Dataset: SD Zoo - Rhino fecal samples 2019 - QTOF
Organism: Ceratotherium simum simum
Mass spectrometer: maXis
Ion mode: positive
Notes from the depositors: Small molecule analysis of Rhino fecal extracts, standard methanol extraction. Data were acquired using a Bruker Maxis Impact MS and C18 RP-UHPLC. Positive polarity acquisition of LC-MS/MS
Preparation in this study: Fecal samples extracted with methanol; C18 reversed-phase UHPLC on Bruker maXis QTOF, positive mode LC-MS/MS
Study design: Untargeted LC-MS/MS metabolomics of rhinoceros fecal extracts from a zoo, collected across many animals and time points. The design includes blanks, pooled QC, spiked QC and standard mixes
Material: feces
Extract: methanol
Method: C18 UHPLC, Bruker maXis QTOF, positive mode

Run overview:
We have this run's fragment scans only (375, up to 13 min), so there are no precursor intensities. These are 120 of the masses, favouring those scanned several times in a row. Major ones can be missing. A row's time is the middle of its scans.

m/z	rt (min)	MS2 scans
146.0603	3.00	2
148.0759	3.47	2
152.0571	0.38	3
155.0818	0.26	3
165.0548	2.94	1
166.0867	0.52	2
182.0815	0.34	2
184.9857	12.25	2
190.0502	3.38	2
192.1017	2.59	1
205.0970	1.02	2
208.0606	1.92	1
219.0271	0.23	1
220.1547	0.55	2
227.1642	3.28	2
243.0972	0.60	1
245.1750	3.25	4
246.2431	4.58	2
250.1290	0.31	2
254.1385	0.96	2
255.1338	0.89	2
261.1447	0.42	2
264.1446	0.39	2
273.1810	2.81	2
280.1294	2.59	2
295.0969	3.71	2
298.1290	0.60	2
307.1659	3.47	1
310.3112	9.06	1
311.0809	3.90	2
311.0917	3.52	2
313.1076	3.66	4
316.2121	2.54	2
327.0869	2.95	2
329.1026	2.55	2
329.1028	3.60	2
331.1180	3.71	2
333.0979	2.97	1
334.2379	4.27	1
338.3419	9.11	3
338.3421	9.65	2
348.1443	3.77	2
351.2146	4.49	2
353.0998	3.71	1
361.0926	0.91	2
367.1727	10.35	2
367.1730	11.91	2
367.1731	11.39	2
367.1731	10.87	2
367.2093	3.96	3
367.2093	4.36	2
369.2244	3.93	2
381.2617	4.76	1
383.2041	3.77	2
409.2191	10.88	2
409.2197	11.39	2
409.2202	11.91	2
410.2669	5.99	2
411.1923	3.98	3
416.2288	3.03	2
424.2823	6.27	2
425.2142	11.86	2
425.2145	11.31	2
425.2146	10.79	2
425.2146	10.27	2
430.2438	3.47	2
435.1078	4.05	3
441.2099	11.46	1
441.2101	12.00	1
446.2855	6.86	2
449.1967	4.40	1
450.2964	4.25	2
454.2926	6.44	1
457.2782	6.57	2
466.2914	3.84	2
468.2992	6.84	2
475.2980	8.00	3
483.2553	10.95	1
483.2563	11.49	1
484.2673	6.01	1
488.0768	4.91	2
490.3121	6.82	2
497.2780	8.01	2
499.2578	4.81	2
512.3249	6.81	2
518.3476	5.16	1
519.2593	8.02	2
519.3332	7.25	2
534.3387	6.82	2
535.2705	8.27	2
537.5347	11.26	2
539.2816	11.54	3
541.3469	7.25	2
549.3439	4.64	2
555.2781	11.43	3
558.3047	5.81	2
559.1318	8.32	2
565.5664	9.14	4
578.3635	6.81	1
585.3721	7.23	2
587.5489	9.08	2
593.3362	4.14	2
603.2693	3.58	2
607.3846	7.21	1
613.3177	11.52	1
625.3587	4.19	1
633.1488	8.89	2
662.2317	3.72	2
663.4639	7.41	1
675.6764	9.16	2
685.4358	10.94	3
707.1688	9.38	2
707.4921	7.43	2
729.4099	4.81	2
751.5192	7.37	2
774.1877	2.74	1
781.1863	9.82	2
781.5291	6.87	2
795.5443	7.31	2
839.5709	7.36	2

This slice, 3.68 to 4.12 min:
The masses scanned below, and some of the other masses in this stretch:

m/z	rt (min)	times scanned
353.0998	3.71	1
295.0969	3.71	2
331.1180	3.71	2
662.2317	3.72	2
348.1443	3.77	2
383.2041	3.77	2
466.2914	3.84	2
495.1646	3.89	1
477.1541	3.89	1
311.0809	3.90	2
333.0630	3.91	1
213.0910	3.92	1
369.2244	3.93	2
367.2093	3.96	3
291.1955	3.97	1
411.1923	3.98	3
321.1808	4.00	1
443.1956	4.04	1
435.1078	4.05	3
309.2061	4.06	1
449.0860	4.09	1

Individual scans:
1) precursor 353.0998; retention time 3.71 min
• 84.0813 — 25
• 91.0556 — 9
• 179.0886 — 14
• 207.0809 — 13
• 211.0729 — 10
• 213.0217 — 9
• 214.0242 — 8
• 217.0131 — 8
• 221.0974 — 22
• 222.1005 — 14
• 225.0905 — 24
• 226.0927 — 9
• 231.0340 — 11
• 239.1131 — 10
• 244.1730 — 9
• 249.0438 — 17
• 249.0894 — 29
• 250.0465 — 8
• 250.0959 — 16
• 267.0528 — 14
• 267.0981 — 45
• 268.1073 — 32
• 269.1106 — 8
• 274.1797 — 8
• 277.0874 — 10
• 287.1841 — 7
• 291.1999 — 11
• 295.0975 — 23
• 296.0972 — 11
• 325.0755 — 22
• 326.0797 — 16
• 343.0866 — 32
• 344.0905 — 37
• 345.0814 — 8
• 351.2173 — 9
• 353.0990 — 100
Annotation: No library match. No formula scored well. Losses from the precursor: C3H2O3 to 267.0981. Small ions: 84.0813 C5H10N+. Commonly read as 84.0813 (lysine or pipecolate immonium), though other structures fit.

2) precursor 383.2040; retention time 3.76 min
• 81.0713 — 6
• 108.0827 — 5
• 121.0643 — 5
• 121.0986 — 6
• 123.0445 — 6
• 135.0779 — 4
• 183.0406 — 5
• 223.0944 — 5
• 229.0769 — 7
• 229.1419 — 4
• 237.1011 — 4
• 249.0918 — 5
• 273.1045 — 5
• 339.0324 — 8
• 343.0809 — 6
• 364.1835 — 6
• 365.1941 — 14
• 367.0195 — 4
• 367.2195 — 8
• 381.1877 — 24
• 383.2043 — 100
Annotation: Best ion formula, uncertain: C24H31O2S+. This scan alone may not settle the call.

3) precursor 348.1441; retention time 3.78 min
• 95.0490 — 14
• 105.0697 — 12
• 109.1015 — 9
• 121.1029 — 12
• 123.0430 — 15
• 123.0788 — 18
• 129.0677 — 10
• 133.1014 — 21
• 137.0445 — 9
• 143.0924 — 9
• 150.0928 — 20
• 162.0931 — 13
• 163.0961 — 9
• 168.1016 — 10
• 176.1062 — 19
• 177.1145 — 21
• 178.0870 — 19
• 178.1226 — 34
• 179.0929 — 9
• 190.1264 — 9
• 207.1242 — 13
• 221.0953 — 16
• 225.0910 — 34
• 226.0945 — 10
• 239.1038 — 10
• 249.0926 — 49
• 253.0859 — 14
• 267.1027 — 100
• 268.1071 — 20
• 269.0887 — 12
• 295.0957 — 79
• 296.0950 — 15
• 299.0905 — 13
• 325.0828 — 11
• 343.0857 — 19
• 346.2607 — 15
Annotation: Best ion formula, uncertain: C18H22NO6+.
Assigned peaks: 95.0490 C6H7O+ | 105.0697 C8H9+ | 109.1015 C8H13+ | 133.1014 C10H13+ | 137.0445 C4H9O5+ | 150.0928 C9H12NO+ | 163.0961 C7H15O4+ | 168.1016 C9H14NO2+ | 177.1145 C11H15NO+• | 178.0870 C10H12NO2+ | 178.1226 C11H16NO+ | 221.0953 C16H13O+ | 225.0910 C15H13O2+ | 249.0926 C17H13O2+ | 253.0859 C16H13O3+ | 267.1027 C17H15O3+ | 269.0887 C12H15NO6+• | 295.0957 C18H15O4+ (2 H2O + NH3 lost) | 299.0905 C17H15O5+

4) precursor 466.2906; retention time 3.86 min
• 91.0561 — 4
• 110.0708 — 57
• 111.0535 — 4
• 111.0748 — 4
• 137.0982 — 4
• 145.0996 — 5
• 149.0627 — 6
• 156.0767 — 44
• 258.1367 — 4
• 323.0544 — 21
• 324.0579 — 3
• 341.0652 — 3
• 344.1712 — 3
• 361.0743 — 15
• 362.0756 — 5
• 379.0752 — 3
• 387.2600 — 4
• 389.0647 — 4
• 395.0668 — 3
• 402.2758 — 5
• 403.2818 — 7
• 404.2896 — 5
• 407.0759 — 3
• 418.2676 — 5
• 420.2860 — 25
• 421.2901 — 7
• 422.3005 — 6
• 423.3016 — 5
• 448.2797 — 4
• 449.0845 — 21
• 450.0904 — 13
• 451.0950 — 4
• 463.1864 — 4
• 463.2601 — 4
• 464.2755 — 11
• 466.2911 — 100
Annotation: C24H40N3O6+; most likely C24H39N3O6 as [M+H]+. No structure assigned. Class: Carboxylic acids and derivatives. This scan alone may not settle the call.
Assigned peaks: 110.0708 C5H8N3+ | 156.0767 C6H10N3O2+ | 402.2758 C23H36N3O3+ (CH2O2 + H2O lost) | 420.2860 C23H38N3O4+ (CH2O2 lost) | 422.3005 C23H40N3O4+ (CO2 lost) | 448.2797 C24H38N3O5+ (H2O lost) | 466.2911 precursor

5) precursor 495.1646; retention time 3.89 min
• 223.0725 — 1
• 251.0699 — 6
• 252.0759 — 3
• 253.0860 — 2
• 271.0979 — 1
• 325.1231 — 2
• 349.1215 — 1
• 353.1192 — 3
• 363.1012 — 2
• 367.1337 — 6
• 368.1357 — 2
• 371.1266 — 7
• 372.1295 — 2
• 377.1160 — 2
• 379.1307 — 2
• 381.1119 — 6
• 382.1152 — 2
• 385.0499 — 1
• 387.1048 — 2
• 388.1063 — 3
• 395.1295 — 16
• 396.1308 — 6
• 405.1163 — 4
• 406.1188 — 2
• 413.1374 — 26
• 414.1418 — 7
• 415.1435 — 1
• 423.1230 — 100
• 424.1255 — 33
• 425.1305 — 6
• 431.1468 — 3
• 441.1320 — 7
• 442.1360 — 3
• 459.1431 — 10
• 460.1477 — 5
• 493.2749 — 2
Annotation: Best ion formula, uncertain: C27H27O9+.
Assigned peaks: 251.0699 C16H11O3+ | 367.1337 C25H19O3+ | 371.1266 C24H19O4+ | 381.1119 C25H17O4+ | 395.1295 C26H19O4+ | 413.1374 C26H21O5+ | 423.1230 C27H19O5+ | 441.1320 C27H21O6+ (3 H2O lost) | 459.1431 C27H23O7+ (2 H2O lost)

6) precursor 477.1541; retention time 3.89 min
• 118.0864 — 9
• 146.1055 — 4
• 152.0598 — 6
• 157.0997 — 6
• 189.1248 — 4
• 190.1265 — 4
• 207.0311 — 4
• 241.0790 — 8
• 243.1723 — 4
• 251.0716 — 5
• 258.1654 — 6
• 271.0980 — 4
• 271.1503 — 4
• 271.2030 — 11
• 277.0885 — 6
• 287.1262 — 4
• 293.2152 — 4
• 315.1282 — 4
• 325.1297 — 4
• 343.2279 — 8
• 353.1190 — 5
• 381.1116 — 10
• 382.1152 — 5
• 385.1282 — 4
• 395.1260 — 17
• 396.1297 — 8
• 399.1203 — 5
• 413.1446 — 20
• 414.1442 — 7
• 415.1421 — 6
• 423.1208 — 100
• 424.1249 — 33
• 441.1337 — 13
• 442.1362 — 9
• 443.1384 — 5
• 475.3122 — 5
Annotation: Best ion formula, uncertain: C27H25O8+. This scan alone may not settle the call.

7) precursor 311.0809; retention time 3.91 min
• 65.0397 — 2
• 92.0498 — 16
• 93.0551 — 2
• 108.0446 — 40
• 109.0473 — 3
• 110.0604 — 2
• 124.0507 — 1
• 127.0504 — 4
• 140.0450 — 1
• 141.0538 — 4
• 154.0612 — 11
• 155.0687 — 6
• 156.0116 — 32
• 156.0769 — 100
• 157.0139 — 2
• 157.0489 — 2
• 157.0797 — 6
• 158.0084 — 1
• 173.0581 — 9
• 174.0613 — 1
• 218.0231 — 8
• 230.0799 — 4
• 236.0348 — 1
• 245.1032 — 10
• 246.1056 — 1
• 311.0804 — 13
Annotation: [M+H]+ of C12H14N4O4S, probably Sulfadimethoxine, COc1cc(NS(=O)(=O)c2ccc(N)cc2)nc(OC)n1.
Possible structures for C12H14N4O4S [M+H]+ (probability): Sulfadimethoxine, COc1cc(NS(=O)(=O)c2ccc(N)cc2)nc(OC)n1, p=79% | sulphamoprine, COc1cc(OC)nc(NS(=O)(=O)c2ccc(N)cc2)n1, p=9% | Sulfadoxine, COc1ncnc(NS(=O)(=O)c2ccc(N)cc2)c1OC, p=5% | none of these, p=7%
Assigned peaks: 92.0498 C6H6N+ from *c1ccc(N)cc1 | 108.0446 C6H6NO+ | 127.0504 C5H7N2O2+ | 154.0612 C6H8N3O2+ from *Nc1cc(OC)nc(OC)n1 | 156.0116 C6H6NO2S+ from *S(=O)(=O)c1ccc(N)cc1 | 156.0769 C6H10N3O2+ from *Nc1cc(OC)nc(OC)n1 | 218.0231 C6H8N3O4S+ from *S(=O)(=O)Nc1cc(OC)nc(OC)n1 | 245.1032 C12H13N4O2+ (H2O2S lost) | 311.0804 precursor

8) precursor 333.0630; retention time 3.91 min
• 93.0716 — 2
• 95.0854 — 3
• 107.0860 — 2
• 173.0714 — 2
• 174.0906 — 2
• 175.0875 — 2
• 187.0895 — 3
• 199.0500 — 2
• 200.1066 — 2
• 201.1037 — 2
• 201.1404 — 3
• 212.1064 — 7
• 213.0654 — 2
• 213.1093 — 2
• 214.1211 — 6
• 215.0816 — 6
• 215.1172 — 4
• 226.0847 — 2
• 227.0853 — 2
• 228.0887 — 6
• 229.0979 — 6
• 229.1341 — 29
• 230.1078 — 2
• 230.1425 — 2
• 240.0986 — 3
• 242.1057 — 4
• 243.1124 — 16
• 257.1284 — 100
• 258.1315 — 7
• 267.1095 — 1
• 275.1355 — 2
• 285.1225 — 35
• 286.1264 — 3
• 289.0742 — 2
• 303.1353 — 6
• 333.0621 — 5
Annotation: Comes out with scan 7, and the two masses fit one molecule, C12H14N4O4S, as [M+H]+ there and [M+Na]+ here. The ion is then C12H14N4NaO4S+.

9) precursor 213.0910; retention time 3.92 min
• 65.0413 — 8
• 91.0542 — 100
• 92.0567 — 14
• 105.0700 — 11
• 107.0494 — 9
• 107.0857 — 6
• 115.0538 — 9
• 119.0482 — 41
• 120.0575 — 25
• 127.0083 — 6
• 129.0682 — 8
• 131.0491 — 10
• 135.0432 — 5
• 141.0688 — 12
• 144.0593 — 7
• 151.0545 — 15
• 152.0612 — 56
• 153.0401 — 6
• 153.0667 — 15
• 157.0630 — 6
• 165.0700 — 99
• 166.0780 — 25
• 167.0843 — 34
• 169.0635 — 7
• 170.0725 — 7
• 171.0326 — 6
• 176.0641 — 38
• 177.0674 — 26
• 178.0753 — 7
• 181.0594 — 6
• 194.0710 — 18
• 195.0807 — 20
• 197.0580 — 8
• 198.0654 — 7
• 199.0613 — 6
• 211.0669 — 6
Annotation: C14H13O2+; most likely C14H12O2 as [M+H]+. No structure assigned.
Possible structures for C14H12O2 [M+H]+ (probability): 3-[(E)-2-(4-hydroxyphenyl)ethenyl]phenol, Oc1ccc(C=Cc2cccc(O)c2)cc1, p=8% | stilbene-4,4'-diol, Oc1ccc(C=Cc2ccc(O)cc2)cc1, p=7% | none of these, p=85%
Assigned peaks: 91.0542 C7H7+ | 105.0700 C8H9+ | 107.0494 C7H7O+ | 115.0538 C9H7+ (C5H6O2 lost) | 120.0575 C8H8O+• | 131.0491 C9H7O+ (C5H6O lost) | 151.0545 C12H7+ (C2H6O2 lost) | 165.0700 C13H9+ (CH4O2 lost) | 166.0780 C13H10+• | 195.0807 C14H11O+ (H2O lost)

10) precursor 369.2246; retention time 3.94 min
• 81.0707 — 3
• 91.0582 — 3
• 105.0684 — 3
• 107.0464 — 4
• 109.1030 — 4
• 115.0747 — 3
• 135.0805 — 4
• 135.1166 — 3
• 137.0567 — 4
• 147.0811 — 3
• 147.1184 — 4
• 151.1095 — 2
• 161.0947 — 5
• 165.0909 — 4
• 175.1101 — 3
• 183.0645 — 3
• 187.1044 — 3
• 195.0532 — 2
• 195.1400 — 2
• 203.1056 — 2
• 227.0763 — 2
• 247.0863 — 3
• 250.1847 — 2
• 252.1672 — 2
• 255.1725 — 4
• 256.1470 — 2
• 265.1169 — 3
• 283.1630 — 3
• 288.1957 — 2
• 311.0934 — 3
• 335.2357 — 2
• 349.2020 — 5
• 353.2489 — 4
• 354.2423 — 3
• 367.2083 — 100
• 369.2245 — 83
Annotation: Best ion formula, uncertain: C18H34NaO6+. This scan alone may not settle the call.

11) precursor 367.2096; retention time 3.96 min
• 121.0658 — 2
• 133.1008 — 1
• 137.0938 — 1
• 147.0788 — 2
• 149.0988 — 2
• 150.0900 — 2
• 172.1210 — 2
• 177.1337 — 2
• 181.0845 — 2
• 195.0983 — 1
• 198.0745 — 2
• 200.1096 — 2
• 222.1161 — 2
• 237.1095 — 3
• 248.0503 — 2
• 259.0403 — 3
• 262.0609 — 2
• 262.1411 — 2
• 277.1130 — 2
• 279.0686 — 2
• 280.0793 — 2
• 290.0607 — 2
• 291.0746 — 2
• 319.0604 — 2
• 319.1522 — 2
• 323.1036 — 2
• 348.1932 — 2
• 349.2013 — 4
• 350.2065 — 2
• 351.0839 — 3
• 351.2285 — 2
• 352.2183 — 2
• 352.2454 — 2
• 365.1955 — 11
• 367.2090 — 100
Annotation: Best ion formula, uncertain: C18H32NaO6+.

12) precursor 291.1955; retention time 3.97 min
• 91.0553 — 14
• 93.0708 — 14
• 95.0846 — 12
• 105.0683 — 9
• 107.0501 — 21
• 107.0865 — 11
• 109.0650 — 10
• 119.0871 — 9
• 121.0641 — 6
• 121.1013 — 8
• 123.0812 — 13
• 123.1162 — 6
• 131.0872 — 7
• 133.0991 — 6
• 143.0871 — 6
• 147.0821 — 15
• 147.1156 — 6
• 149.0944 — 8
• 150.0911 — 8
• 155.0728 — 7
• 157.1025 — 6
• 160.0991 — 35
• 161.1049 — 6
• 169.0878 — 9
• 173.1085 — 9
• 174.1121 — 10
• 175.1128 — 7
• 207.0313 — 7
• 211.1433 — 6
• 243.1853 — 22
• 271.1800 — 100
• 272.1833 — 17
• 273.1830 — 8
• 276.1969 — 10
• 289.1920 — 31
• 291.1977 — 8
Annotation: Best ion formula, uncertain: C18H27O3+. Some main peaks are unassigned, so the spectrum may be mixed.

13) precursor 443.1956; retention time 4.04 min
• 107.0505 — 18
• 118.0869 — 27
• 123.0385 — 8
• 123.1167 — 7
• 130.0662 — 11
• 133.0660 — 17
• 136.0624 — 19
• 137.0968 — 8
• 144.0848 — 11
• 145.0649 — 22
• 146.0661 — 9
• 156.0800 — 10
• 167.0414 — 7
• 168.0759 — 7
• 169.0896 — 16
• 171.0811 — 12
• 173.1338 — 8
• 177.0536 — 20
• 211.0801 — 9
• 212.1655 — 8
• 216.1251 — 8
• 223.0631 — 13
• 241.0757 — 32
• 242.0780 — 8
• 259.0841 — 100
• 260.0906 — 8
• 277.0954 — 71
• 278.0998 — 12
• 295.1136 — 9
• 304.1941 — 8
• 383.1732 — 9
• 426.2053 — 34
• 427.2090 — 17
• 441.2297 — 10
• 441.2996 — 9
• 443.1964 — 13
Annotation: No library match. No formula scored well. Small ions: 173.1338 C13H17+, 137.0968 C9H13O+, 130.0662 C9H8N+, 123.1167 C9H15+, 118.0869 C5H12NO2+, 107.0505 C7H7O+.

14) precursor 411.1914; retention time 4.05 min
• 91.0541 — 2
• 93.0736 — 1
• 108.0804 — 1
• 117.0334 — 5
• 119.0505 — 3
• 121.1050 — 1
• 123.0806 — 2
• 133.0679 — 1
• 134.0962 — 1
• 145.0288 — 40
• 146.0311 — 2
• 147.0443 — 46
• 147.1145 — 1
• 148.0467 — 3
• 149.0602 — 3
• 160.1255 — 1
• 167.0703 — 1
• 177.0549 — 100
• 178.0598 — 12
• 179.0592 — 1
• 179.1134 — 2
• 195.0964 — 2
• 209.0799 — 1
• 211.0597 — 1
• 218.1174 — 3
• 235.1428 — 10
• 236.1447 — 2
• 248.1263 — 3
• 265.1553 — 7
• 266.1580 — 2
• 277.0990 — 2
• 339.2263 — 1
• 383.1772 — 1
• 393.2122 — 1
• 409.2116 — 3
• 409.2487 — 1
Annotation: [M+H]+ of C23H26N2O5, probably COc1cc(C=CC(=O)NCCCCNC(=O)C=Cc2ccc(O)cc2)ccc1O. Class: Cinnamic acids and derivatives.
Possible structures for C23H26N2O5 [M+H]+ (probability): COc1cc(C=CC(=O)NCCCCNC(=O)C=Cc2ccc(O)cc2)ccc1O, p=71% | Coumaroyl feruloylputrescine, COc1cc(C=CC(=O)N(CCCCN)C(=O)C=Cc2ccc(O)cc2)ccc1O, p=4% | none of these, p=25%
Assigned peaks: 117.0334 C8H5O+ | 145.0288 C9H5O2+ | 147.0443 C9H7O2+ coumaroyl acylium | 177.0549 C10H9O3+ feruloyl acylium | 265.1553 C14H21N2O3+

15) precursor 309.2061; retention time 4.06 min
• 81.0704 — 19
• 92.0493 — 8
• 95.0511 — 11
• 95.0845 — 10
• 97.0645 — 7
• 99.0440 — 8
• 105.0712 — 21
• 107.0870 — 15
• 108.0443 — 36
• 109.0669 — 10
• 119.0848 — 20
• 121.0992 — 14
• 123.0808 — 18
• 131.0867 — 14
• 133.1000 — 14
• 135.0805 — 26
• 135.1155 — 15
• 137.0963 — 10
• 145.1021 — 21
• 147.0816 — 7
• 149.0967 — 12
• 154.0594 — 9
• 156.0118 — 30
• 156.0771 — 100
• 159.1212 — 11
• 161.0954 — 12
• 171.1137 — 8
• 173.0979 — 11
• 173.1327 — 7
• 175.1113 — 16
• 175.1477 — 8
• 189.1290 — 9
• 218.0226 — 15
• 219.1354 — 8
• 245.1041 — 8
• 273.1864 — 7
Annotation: Best ion formula, uncertain: C18H29O4+. This scan alone may not settle the call.

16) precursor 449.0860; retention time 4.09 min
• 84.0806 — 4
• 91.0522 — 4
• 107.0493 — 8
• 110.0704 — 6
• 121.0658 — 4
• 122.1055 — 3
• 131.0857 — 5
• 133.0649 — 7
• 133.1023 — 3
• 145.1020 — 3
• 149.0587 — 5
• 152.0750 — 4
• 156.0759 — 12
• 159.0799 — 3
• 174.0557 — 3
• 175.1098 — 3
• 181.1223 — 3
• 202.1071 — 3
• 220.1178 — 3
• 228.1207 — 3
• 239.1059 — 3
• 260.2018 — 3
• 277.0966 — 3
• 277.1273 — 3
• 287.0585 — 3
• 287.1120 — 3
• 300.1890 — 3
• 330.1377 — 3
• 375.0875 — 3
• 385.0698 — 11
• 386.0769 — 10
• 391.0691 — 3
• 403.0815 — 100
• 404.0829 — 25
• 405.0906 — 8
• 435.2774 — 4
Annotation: C24H17O9+; most likely C24H16O9 as [M+H]+. No structure assigned. This scan alone may not settle the call.
Assigned peaks: 107.0493 C7H7O+ | 133.0649 C9H9O+ | 385.0698 C23H13O6+ (CH2O2 + H2O lost) | 386.0769 C23H14O6+• | 403.0815 C23H15O7+ (CH2O2 lost)

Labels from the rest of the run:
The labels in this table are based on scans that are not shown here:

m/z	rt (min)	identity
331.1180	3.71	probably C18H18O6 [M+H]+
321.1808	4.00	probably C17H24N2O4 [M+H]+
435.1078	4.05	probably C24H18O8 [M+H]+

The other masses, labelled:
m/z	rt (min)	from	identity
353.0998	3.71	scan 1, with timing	probably [M+Na]+ of the molecule that gives 331.1180 (C18H18O6)
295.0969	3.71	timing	probably [M+H-2H2O]+ of the molecule that gives 331.1180 (C18H18O6)
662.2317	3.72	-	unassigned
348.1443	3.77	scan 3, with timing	probably [M+NH4]+ of the molecule that gives 331.1180 (C18H18O6)
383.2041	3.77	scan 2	tentatively C24H31O2S+
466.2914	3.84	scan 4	probably C24H39N3O6 [M+H]+
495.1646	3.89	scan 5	tentatively C27H27O9+
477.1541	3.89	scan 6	tentatively C27H25O8+
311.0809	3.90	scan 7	likely Sulfadimethoxine, C12H14N4O4S [M+H]+, often an added standard
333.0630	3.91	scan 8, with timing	probably [M+Na]+ of the molecule that gives 311.0809 (likely Sulfadimethoxine), often an added standard
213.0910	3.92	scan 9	probably C14H12O2 [M+H]+
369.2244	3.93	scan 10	tentatively C18H34NaO6+
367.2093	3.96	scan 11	tentatively C18H32NaO6+
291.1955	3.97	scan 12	tentatively C18H27O3+ (the spectrum may be mixed)
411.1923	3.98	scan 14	likely COc1cc(C=CC(=O)NCCCCNC(=O)C=Cc2ccc(O)cc2)ccc1O, C23H26N2O5 [M+H]+
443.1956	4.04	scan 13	unassigned
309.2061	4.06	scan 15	tentatively C18H29O4+
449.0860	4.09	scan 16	probably C24H16O9 [M+H]+

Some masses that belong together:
- At 3.71 min, 4 masses probably come from one molecule, C18H18O6: 331.1180 [M+H]+, 353.0998 [M+Na]+, 348.1443 [M+NH4]+ and 295.0969 [M+H-2H2O]+.
- At 3.90 min, 2 masses probably come from one molecule, likely Sulfadimethoxine (C12H14N4O4S), often an added standard: 311.0809 [M+H]+ and 333.0630 [M+Na]+.